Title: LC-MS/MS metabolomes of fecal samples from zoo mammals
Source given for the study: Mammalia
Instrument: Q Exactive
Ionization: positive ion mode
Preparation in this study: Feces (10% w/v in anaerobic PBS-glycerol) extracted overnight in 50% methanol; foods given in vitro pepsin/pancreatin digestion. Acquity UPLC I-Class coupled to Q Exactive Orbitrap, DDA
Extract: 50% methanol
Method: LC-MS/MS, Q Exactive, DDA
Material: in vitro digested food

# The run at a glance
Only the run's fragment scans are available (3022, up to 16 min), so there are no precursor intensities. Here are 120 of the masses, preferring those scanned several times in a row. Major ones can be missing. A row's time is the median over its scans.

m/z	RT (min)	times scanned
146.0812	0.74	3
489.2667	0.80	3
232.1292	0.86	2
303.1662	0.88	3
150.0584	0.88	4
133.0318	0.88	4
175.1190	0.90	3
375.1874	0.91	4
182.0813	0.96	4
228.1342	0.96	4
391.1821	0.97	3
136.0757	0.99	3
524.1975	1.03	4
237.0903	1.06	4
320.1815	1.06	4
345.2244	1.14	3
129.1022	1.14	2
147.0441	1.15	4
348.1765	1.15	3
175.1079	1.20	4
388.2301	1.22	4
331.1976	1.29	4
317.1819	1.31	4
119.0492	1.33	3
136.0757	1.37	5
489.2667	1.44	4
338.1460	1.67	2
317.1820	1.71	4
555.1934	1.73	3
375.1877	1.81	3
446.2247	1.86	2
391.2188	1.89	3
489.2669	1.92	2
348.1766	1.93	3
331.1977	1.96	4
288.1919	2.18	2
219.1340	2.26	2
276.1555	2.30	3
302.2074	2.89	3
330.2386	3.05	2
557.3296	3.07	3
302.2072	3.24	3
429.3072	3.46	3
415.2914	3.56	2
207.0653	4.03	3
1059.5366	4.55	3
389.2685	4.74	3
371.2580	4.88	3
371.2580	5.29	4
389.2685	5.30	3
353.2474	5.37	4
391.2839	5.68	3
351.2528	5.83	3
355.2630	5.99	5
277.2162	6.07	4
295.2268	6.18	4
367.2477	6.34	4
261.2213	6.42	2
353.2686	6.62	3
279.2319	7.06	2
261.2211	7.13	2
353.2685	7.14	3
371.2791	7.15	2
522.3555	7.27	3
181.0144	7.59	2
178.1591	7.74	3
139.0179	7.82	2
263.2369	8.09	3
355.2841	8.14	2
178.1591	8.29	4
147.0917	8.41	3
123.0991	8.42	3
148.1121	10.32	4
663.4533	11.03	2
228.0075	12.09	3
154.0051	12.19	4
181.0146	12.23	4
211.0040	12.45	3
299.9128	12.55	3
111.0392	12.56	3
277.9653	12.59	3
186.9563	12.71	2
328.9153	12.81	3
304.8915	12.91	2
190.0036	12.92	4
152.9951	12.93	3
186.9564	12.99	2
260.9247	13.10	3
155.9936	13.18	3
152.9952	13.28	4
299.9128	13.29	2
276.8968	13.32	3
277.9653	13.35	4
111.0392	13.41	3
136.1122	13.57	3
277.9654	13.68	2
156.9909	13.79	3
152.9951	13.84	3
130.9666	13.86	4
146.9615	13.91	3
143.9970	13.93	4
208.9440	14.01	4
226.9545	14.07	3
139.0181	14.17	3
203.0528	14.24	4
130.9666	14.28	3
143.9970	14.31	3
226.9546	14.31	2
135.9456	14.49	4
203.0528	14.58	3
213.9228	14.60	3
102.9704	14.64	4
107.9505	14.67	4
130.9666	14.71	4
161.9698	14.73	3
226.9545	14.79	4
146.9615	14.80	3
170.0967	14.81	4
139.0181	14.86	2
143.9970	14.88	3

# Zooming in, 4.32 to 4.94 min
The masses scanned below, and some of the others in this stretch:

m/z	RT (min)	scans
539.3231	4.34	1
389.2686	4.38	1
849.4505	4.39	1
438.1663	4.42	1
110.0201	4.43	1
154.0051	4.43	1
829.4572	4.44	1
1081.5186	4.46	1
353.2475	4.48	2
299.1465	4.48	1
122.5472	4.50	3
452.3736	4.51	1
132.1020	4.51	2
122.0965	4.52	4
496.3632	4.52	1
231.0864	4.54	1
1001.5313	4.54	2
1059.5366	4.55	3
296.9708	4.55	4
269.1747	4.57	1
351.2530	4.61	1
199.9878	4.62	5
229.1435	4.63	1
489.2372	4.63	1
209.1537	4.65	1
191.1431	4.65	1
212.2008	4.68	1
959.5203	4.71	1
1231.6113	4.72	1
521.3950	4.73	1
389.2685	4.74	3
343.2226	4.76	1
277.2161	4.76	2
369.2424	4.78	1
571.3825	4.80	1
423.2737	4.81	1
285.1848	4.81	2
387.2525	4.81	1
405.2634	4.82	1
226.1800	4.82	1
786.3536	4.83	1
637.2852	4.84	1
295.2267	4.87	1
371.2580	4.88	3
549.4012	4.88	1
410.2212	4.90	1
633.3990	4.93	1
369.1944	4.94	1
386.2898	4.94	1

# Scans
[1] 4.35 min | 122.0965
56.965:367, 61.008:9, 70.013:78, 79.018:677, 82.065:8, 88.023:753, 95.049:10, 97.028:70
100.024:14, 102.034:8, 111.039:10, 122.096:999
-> Ion formula probably C8H12N+. This spectrum alone may not be enough to confirm it. Some main peaks are unassigned, so the spectrum may be mixed.

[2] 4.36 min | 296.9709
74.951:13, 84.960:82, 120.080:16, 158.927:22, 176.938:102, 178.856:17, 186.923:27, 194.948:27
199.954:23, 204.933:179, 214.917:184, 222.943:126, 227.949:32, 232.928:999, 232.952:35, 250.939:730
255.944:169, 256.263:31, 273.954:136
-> Likely inorganic or metal-containing ion.

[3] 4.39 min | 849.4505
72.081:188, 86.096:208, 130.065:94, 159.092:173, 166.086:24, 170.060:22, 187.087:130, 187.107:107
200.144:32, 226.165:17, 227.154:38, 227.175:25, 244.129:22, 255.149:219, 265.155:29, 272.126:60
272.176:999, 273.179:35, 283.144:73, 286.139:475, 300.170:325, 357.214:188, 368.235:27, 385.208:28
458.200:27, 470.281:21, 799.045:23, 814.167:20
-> Tentatively CCC(C)C(NC(=O)C(N)Cc1c[nH]c2ccccc12)C(=O)NC(CC(C)C)C(=O)NCC(=O)NC(CC(=O)O)C(=O)NC(C(=O)NC(Cc1ccccc1)C(=O)O)C(C)C or a related isomer (C43H60N8O10, [M+H]+). Likely class: Polypeptides.
Peak assignments: 72.081 C4H10N+; 86.096 C5H12N+; 130.065 C9H8N+; 159.092 C10H11N2+; 187.087 C11H11N2O+; 187.107 C8H15N2O3+; 255.149 C16H19N2O+; 272.176 C16H22N3O+; 283.144 C17H19N2O2+; 286.139 C10H18N6O4+•; 300.170 C17H22N3O2+

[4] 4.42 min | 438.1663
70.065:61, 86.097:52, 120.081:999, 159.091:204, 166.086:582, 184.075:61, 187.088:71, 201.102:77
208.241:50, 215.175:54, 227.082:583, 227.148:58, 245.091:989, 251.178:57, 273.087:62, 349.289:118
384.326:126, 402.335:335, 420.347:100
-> Ion formula probably C23H24N3O6+.
Peak assignments: 70.065 C4H8N+; 86.097 C5H12N+; 120.081 C8H10N+; 159.091 C10H11N2+; 166.086 C9H12NO2+; 184.075 C12H10NO+; 201.102 C12H13N2O+; 227.082 C13H11N2O2+; 245.091 C13H13N2O3+; 273.087 C14H13N2O4+

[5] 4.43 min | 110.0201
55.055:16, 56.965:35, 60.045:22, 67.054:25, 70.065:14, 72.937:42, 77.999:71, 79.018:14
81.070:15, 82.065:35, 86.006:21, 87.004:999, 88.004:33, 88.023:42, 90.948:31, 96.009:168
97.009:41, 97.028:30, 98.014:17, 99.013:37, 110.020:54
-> Likely inorganic or metal-containing ion. This scan alone may not settle the call.

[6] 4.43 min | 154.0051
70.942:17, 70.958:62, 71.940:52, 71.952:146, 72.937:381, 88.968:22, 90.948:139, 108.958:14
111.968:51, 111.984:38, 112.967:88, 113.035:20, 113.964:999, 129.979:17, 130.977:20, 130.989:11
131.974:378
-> Likely inorganic or metal-containing ion.

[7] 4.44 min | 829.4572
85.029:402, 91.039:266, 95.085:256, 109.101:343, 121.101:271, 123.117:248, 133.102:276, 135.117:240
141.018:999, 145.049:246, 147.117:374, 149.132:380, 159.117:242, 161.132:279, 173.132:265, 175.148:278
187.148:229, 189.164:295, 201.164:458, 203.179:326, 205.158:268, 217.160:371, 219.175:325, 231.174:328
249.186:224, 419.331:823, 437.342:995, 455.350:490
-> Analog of Hexopyranose, 1-O-[(3beta,5xi,9xi)-3-(hexopyranuronosyloxy)-23,24-dihydroxy-28-oxoolean-12-en-28-yl]- (CC1(C)CCC2(C(=O)OC3OC(CO)C(O)C(O)C3O)CCC3(C)C(=CCC4C5(C)CCC(OC6OC(C(=O)O)C(O)C(O)C6O)C(CO)(CO)C5CCC43C)C2C1); mass difference +2.0157, +H2. 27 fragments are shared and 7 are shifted. That gives C42H68O16 ([M+H]+). The scaffold is a hypothesis.
Peak assignments: 95.085 C7H11+; 109.101 C8H13+; 121.101 C9H13+; 123.117 C9H15+; 133.102 C10H13+; 135.117 C10H15+; 141.018 C6H5O4+; 147.117 C11H15+; 149.132 C11H17+; 159.117 C12H15+; 161.132 C12H17+; 173.132 C13H17+; 175.148 C13H19+; 187.148 C14H19+; 189.164 C14H21+; 201.164 C15H21+; 203.179 C15H23+; 205.158 C14H21O+; 219.175 C15H23O+; 231.174 C16H23O+; 249.186 C16H25O2+; 437.342 C30H45O2+

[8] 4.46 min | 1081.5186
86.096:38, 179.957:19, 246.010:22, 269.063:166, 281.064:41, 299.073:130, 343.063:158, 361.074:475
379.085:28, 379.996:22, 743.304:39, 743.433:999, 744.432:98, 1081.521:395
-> C52H82NaO22+; most likely C52H82O22 as [M+Na]+. No structure assigned.
Peak assignments: 269.063 C10H14NaO7+; 281.064 C11H14NaO7+; 299.073 C11H16NaO8+; 343.063 C12H16NaO10+; 361.074 C12H18NaO11+; 743.433 C40H64NaO11+; 1081.521 C52H82NaO22+ precursor

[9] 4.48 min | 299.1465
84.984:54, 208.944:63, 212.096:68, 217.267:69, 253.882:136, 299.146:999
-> Ion formula probably C13H24NaO6+. Another ion of the same compound would help confirm this.

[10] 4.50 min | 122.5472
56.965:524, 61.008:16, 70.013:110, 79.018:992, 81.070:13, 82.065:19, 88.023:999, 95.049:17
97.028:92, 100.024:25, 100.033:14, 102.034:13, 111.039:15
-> Not annotated.

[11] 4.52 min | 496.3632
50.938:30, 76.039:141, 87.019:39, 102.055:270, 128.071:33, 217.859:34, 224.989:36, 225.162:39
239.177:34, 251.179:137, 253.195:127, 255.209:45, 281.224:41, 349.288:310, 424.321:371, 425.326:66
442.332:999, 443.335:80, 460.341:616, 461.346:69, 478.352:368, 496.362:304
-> C28H50NO6+; most likely C28H49NO6 as [M+H]+. No structure assigned. Likely class: Steroids and steroid derivatives.
Peak assignments: 76.039 C2H6NO2+; 102.055 C4H8NO2+; 251.179 C19H23+; 253.195 C19H25+; 424.321 C28H42NO2+; 442.332 C28H44NO3+ (loss of 3 H2O); 460.341 C28H46NO4+ (loss of 2 H2O); 478.352 C28H48NO5+ (loss of H2O); 496.362 C28H50NO6+ precursor

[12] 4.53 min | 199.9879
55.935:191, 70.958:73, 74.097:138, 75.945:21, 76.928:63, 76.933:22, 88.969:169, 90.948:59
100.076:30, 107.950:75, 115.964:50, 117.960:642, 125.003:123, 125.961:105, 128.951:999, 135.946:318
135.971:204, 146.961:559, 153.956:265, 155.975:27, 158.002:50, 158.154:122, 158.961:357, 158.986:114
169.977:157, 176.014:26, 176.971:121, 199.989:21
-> Likely inorganic or metal-containing ion.

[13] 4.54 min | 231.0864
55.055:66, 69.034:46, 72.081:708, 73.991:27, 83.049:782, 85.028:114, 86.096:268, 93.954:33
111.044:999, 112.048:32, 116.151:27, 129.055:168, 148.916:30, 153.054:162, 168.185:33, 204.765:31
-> Precursor loses C6H10O4 to 85.028. Small ions: 153.054 C8H9O3+, 129.055 C6H9O3+, 111.044 C6H7O2+, 85.028 C4H5O2+, 83.049 C5H7O+, 72.081 C4H10N+, 55.055 C4H7+.

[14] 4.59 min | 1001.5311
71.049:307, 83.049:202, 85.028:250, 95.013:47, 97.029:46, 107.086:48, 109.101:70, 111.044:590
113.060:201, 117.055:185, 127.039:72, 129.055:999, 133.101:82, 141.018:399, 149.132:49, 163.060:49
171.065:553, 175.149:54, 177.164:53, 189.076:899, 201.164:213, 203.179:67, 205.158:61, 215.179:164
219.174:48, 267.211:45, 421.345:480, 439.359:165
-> C50H81O20+; most likely C50H80O20 as [M+H]+. No structure assigned.
Peak assignments: 71.049 C4H7O+; 83.049 C5H7O+; 85.028 C4H5O2+; 95.013 C5H3O2+; 97.029 C5H5O2+; 107.086 C8H11+; 109.101 C8H13+; 111.044 C6H7O2+; 113.060 C6H9O2+; 117.055 C5H9O3+; 127.039 C6H7O3+; 129.055 C6H9O3+; 133.101 C10H13+; 141.018 C6H5O4+; 149.132 C11H17+; 163.060 C6H11O5+; 171.065 C8H11O4+; 175.149 C13H19+; 177.164 C13H21+; 189.076 C8H13O5+; 201.164 C15H21+; 203.179 C15H23+; 205.158 C14H21O+; 215.179 C16H23+; 219.174 C15H23O+; 267.211 C20H27+; 421.345 C30H45O+

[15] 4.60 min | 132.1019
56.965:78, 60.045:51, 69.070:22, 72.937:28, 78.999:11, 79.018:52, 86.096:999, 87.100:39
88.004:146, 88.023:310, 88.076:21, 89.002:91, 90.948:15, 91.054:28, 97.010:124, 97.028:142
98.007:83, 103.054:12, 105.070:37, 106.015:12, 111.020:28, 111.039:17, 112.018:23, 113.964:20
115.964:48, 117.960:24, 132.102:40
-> C6H14NO2+; most likely C6H13NO2 as [M+H]+. No structure assigned.
Peak assignments: 60.045 C2H6NO+ (loss of C4H8O); 86.096 C5H12N+ (loss of CH2O2); 132.102 C6H14NO2+ precursor
Chance of each structure for C6H13NO2 [M+H]+: Leucine, CC(C)CC(N)C(=O)O 0.49; Isoleucine, CCC(C)C(N)C(=O)O 0.08; Norleucine, CCCCC(N)C(=O)O 0.03; not listed 0.40

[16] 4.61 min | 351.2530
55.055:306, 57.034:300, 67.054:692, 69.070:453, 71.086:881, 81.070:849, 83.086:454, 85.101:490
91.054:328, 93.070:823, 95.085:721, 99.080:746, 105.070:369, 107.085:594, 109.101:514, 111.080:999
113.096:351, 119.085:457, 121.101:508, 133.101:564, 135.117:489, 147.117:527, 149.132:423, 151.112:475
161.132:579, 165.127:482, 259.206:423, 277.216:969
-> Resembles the [M+H]+ spectrum of FA 18:3;O (m/z 295.2268); the precursor differs by +C3H4O. (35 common, 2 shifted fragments) That gives C21H34O4 ([M+H]+). The formula is firmer than the structure.
Peak assignments: 55.055 C4H7+; 57.034 C3H5O+; 67.054 C5H7+; 69.070 C5H9+; 71.086 C5H11+; 81.070 C6H9+; 83.086 C6H11+; 85.101 C6H13+; 91.054 C7H7+; 93.070 C7H9+; 95.085 C7H11+; 99.080 C6H11O+; 105.070 C8H9+; 107.085 C8H11+; 109.101 C8H13+; 111.080 C7H11O+; 113.096 C7H13O+; 119.085 C9H11+; 121.101 C9H13+; 133.101 C10H13+; 135.117 C10H15+; 147.117 C11H15+; 149.132 C11H17+; 151.112 C10H15O+; 161.132 C12H17+; 165.127 C11H17O+; 277.216 C18H29O2+ (loss of C3H6O2)

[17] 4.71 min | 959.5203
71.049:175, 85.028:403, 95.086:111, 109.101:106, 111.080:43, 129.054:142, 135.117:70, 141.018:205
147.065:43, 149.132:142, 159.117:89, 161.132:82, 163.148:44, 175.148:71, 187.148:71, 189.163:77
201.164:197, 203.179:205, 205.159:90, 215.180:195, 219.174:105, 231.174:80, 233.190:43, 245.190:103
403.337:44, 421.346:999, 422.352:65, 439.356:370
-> C48H79O19+; most likely C48H78O19 as [M+H]+. No structure assigned.
Peak assignments: 71.049 C4H7O+; 85.028 C4H5O2+; 95.086 C7H11+; 109.101 C8H13+; 111.080 C7H11O+; 129.054 C6H9O3+; 135.117 C10H15+; 141.018 C6H5O4+; 147.065 C6H11O4+; 149.132 C11H17+; 159.117 C12H15+; 161.132 C12H17+; 163.148 C12H19+; 175.148 C13H19+; 187.148 C14H19+; 189.163 C14H21+; 201.164 C15H21+; 203.179 C15H23+; 205.159 C14H21O+; 215.180 C16H23+; 219.174 C15H23O+; 231.174 C16H23O+; 233.190 C16H25O+; 245.190 C17H25O+; 403.337 C30H43+; 421.346 C30H45O+; 439.356 C30H47O2+
Chance of each structure for C48H78O19 [M+H]+: CC1OC(OC2C(OC3C(OC4CCC5(C)C(CCC6(C)C5CC=C5C7CC(C)(CO)CC(O)C7(C)CCC56C)C4(C)CO)OC(C(=O)O)C(O)C3O)OC(CO)C(O)C2O)C(O)C(O)C1O 0.20; soyasaponin A3, CC1OC(OC2C(OC3C(OC4CCC5(C)C(CCC6(C)C5CC=C5C7CC(C)(C)C(O)C(O)C7(C)CCC56C)C4(C)CO)OC(C(=O)O)C(O)C3O)OC(CO)C(O)C2O)C(O)C(O)C1O 0.10; not listed 0.70

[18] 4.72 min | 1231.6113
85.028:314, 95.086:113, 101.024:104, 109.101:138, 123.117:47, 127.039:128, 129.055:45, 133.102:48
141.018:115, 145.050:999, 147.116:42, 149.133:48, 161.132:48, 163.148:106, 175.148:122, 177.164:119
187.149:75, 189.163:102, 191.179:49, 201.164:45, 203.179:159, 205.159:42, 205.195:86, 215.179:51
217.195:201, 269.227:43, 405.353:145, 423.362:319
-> Ion formula C60H95O26+; adduct and structure open.
Peak assignments: 85.028 C4H5O2+; 95.086 C7H11+; 101.024 C4H5O3+; 109.101 C8H13+; 123.117 C9H15+; 127.039 C6H7O3+; 129.055 C6H9O3+; 133.102 C10H13+; 141.018 C6H5O4+; 145.050 C6H9O4+; 147.116 C11H15+; 149.133 C11H17+; 161.132 C12H17+; 163.148 C12H19+; 175.148 C13H19+; 177.164 C13H21+; 187.149 C14H19+; 189.163 C14H21+; 191.179 C14H23+; 201.164 C15H21+; 203.179 C15H23+; 205.159 C14H21O+; 205.195 C15H25+; 215.179 C16H23+; 217.195 C16H25+; 269.227 C20H29+; 423.362 C30H47O+

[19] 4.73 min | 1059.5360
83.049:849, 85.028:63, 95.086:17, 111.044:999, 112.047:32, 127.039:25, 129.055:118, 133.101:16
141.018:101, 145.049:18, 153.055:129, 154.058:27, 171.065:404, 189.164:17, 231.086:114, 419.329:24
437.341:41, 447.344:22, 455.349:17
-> Ion formula C52H83O22+; adduct and structure open.
Peak assignments: 83.049 C5H7O+; 85.028 C4H5O2+; 111.044 C6H7O2+; 129.055 C6H9O3+; 141.018 C6H5O4+; 153.055 C8H9O3+; 171.065 C8H11O4+; 231.086 C10H15O6+; 437.341 C30H45O2+

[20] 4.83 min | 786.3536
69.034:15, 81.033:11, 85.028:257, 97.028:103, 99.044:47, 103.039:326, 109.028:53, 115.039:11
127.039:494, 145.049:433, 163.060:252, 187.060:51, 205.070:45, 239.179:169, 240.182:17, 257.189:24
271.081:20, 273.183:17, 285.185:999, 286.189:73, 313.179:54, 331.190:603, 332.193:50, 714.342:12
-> Ion formula probably C37H56NO17+.
Peak assignments: 85.028 C4H5O2+; 97.028 C5H5O2+; 99.044 C5H7O2+; 103.039 C4H7O3+; 109.028 C6H5O2+; 127.039 C6H7O3+; 145.049 C6H9O4+; 163.060 C6H11O5+; 187.060 C8H11O5+; 205.070 C8H13O6+; 239.179 C18H23+; 285.185 C19H25O2+; 313.179 C20H25O3+; 331.190 C20H27O4+

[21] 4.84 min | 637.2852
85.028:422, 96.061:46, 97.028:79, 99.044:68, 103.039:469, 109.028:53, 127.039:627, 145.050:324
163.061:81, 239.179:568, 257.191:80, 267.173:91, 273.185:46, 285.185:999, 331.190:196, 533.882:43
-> Ion formula C32H45O13+; adduct and structure open.
Peak assignments: 85.028 C4H5O2+; 97.028 C5H5O2+; 99.044 C5H7O2+; 103.039 C4H7O3+; 109.028 C6H5O2+; 127.039 C6H7O3+; 145.050 C6H9O4+; 163.061 C6H11O5+; 239.179 C18H23+; 273.185 C18H25O2+; 285.185 C19H25O2+; 331.190 C20H27O4+

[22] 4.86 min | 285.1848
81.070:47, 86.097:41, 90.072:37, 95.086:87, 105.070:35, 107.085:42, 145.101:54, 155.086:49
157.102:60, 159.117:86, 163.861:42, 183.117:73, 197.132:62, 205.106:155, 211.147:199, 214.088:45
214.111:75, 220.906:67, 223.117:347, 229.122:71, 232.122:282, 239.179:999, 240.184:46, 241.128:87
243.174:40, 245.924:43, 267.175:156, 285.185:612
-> Ion formula C19H25O2+; adduct and structure open.
Peak assignments: 81.070 C6H9+; 95.086 C7H11+; 107.085 C8H11+; 145.101 C11H13+; 155.086 C12H11+; 157.102 C12H13+; 159.117 C12H15+; 183.117 C14H15+; 197.132 C15H17+ (loss of C4H8O2); 211.147 C16H19+ (loss of C3H6O2); 229.122 C15H17O2+ (loss of C4H8); 239.179 C18H23+ (loss of CH2O2); 243.174 C17H23O+ (loss of C2H2O); 267.175 C19H23O+ (loss of H2O); 285.185 C19H25O2+ precursor

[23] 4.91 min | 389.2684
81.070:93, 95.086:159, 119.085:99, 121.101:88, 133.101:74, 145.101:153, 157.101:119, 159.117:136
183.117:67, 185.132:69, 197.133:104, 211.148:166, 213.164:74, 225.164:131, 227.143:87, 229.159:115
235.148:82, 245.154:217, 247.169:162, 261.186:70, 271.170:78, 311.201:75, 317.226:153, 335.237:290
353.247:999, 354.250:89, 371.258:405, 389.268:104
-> Ion formula C24H37O4+; adduct and structure open.
Peak assignments: 81.070 C6H9+; 95.086 C7H11+; 119.085 C9H11+; 121.101 C9H13+; 133.101 C10H13+; 145.101 C11H13+; 157.101 C12H13+; 159.117 C12H15+; 183.117 C14H15+; 185.132 C14H17+; 197.133 C15H17+; 211.148 C16H19+; 213.164 C16H21+; 225.164 C17H21+; 227.143 C16H19O+; 229.159 C16H21O+; 245.154 C16H21O2+; 247.169 C16H23O2+; 261.186 C17H25O2+; 271.170 C18H23O2+; 311.201 C21H27O2+; 317.226 C24H29+; 335.237 C24H31O+ (loss of 3 H2O); 353.247 C24H33O2+ (loss of 2 H2O); 371.258 C24H35O3+ (loss of H2O); 389.268 C24H37O4+ precursor

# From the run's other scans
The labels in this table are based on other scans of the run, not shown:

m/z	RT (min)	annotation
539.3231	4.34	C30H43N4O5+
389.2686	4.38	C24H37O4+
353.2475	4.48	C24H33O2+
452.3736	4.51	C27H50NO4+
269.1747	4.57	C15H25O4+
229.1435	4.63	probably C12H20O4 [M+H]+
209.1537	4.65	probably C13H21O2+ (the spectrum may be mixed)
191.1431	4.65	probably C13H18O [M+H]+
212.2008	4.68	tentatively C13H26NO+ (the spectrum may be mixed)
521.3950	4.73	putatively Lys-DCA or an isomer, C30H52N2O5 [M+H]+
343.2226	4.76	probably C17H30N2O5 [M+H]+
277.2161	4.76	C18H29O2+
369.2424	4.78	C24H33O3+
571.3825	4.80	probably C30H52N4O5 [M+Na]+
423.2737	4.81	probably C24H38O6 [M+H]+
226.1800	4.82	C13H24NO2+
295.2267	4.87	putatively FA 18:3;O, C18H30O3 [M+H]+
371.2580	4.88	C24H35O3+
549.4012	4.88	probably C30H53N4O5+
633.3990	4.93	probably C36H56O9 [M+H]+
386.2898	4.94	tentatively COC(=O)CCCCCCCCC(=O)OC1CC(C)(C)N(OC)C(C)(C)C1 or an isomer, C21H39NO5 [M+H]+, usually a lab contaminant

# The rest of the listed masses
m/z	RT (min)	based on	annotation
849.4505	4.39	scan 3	tentatively CCC(C)C(NC(=O)C(N)Cc1c[nH]c2ccccc12)C(=O)NC(CC(C)C)C(=O)NCC(=O)NC(CC(=O)O)C(=O)NC(C(=O)NC(Cc1ccccc1)C(=O)O)C(C)C or an isomer, C43H60N8O10 [M+H]+
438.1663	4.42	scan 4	tentatively C23H24N3O6+
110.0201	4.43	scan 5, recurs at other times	probably an inorganic or metal-containing ion (perhaps background, or a peak's tail)
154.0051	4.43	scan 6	probably an inorganic or metal-containing ion
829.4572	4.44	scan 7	probably C42H68O16 [M+H]+
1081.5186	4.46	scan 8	probably C52H82O22 [M+Na]+
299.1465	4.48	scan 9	tentatively C13H24NaO6+
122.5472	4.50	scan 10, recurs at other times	unassigned (perhaps background, or a peak's tail)
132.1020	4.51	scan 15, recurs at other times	probably C6H13NO2 [M+H]+ (perhaps background, or a peak's tail)
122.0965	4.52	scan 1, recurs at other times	tentatively C8H12N+ (the spectrum may be mixed) (perhaps background, or a peak's tail)
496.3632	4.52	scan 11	probably C28H49NO6 [M+H]+
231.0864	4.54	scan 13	unassigned
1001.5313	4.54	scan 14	probably C50H80O20 [M+H]+
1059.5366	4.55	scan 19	C52H83O22+
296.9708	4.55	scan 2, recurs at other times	probably an inorganic or metal-containing ion (perhaps background, or a peak's tail)
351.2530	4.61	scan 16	probably C21H34O4 [M+H]+
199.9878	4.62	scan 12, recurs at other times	probably an inorganic or metal-containing ion (perhaps background, or a peak's tail)
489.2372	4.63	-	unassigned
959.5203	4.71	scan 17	probably C48H78O19 [M+H]+
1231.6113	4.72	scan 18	C60H95O26+
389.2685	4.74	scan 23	C24H37O4+
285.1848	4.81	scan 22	C19H25O2+
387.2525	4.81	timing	probably [M+H-2H2O]+ of the molecule that gives 423.2737 (C24H38O6)
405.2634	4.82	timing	probably [M+H-H2O]+ of the molecule that gives 423.2737 (C24H38O6)
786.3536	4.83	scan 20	tentatively C37H56NO17+
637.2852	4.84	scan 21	C32H45O13+
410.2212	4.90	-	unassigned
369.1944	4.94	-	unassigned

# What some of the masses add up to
- At 4.81 min, 3 masses probably come from one molecule, C24H38O6: 423.2737 [M+H]+, 405.2634 [M+H-H2O]+ and 387.2525 [M+H-2H2O]+.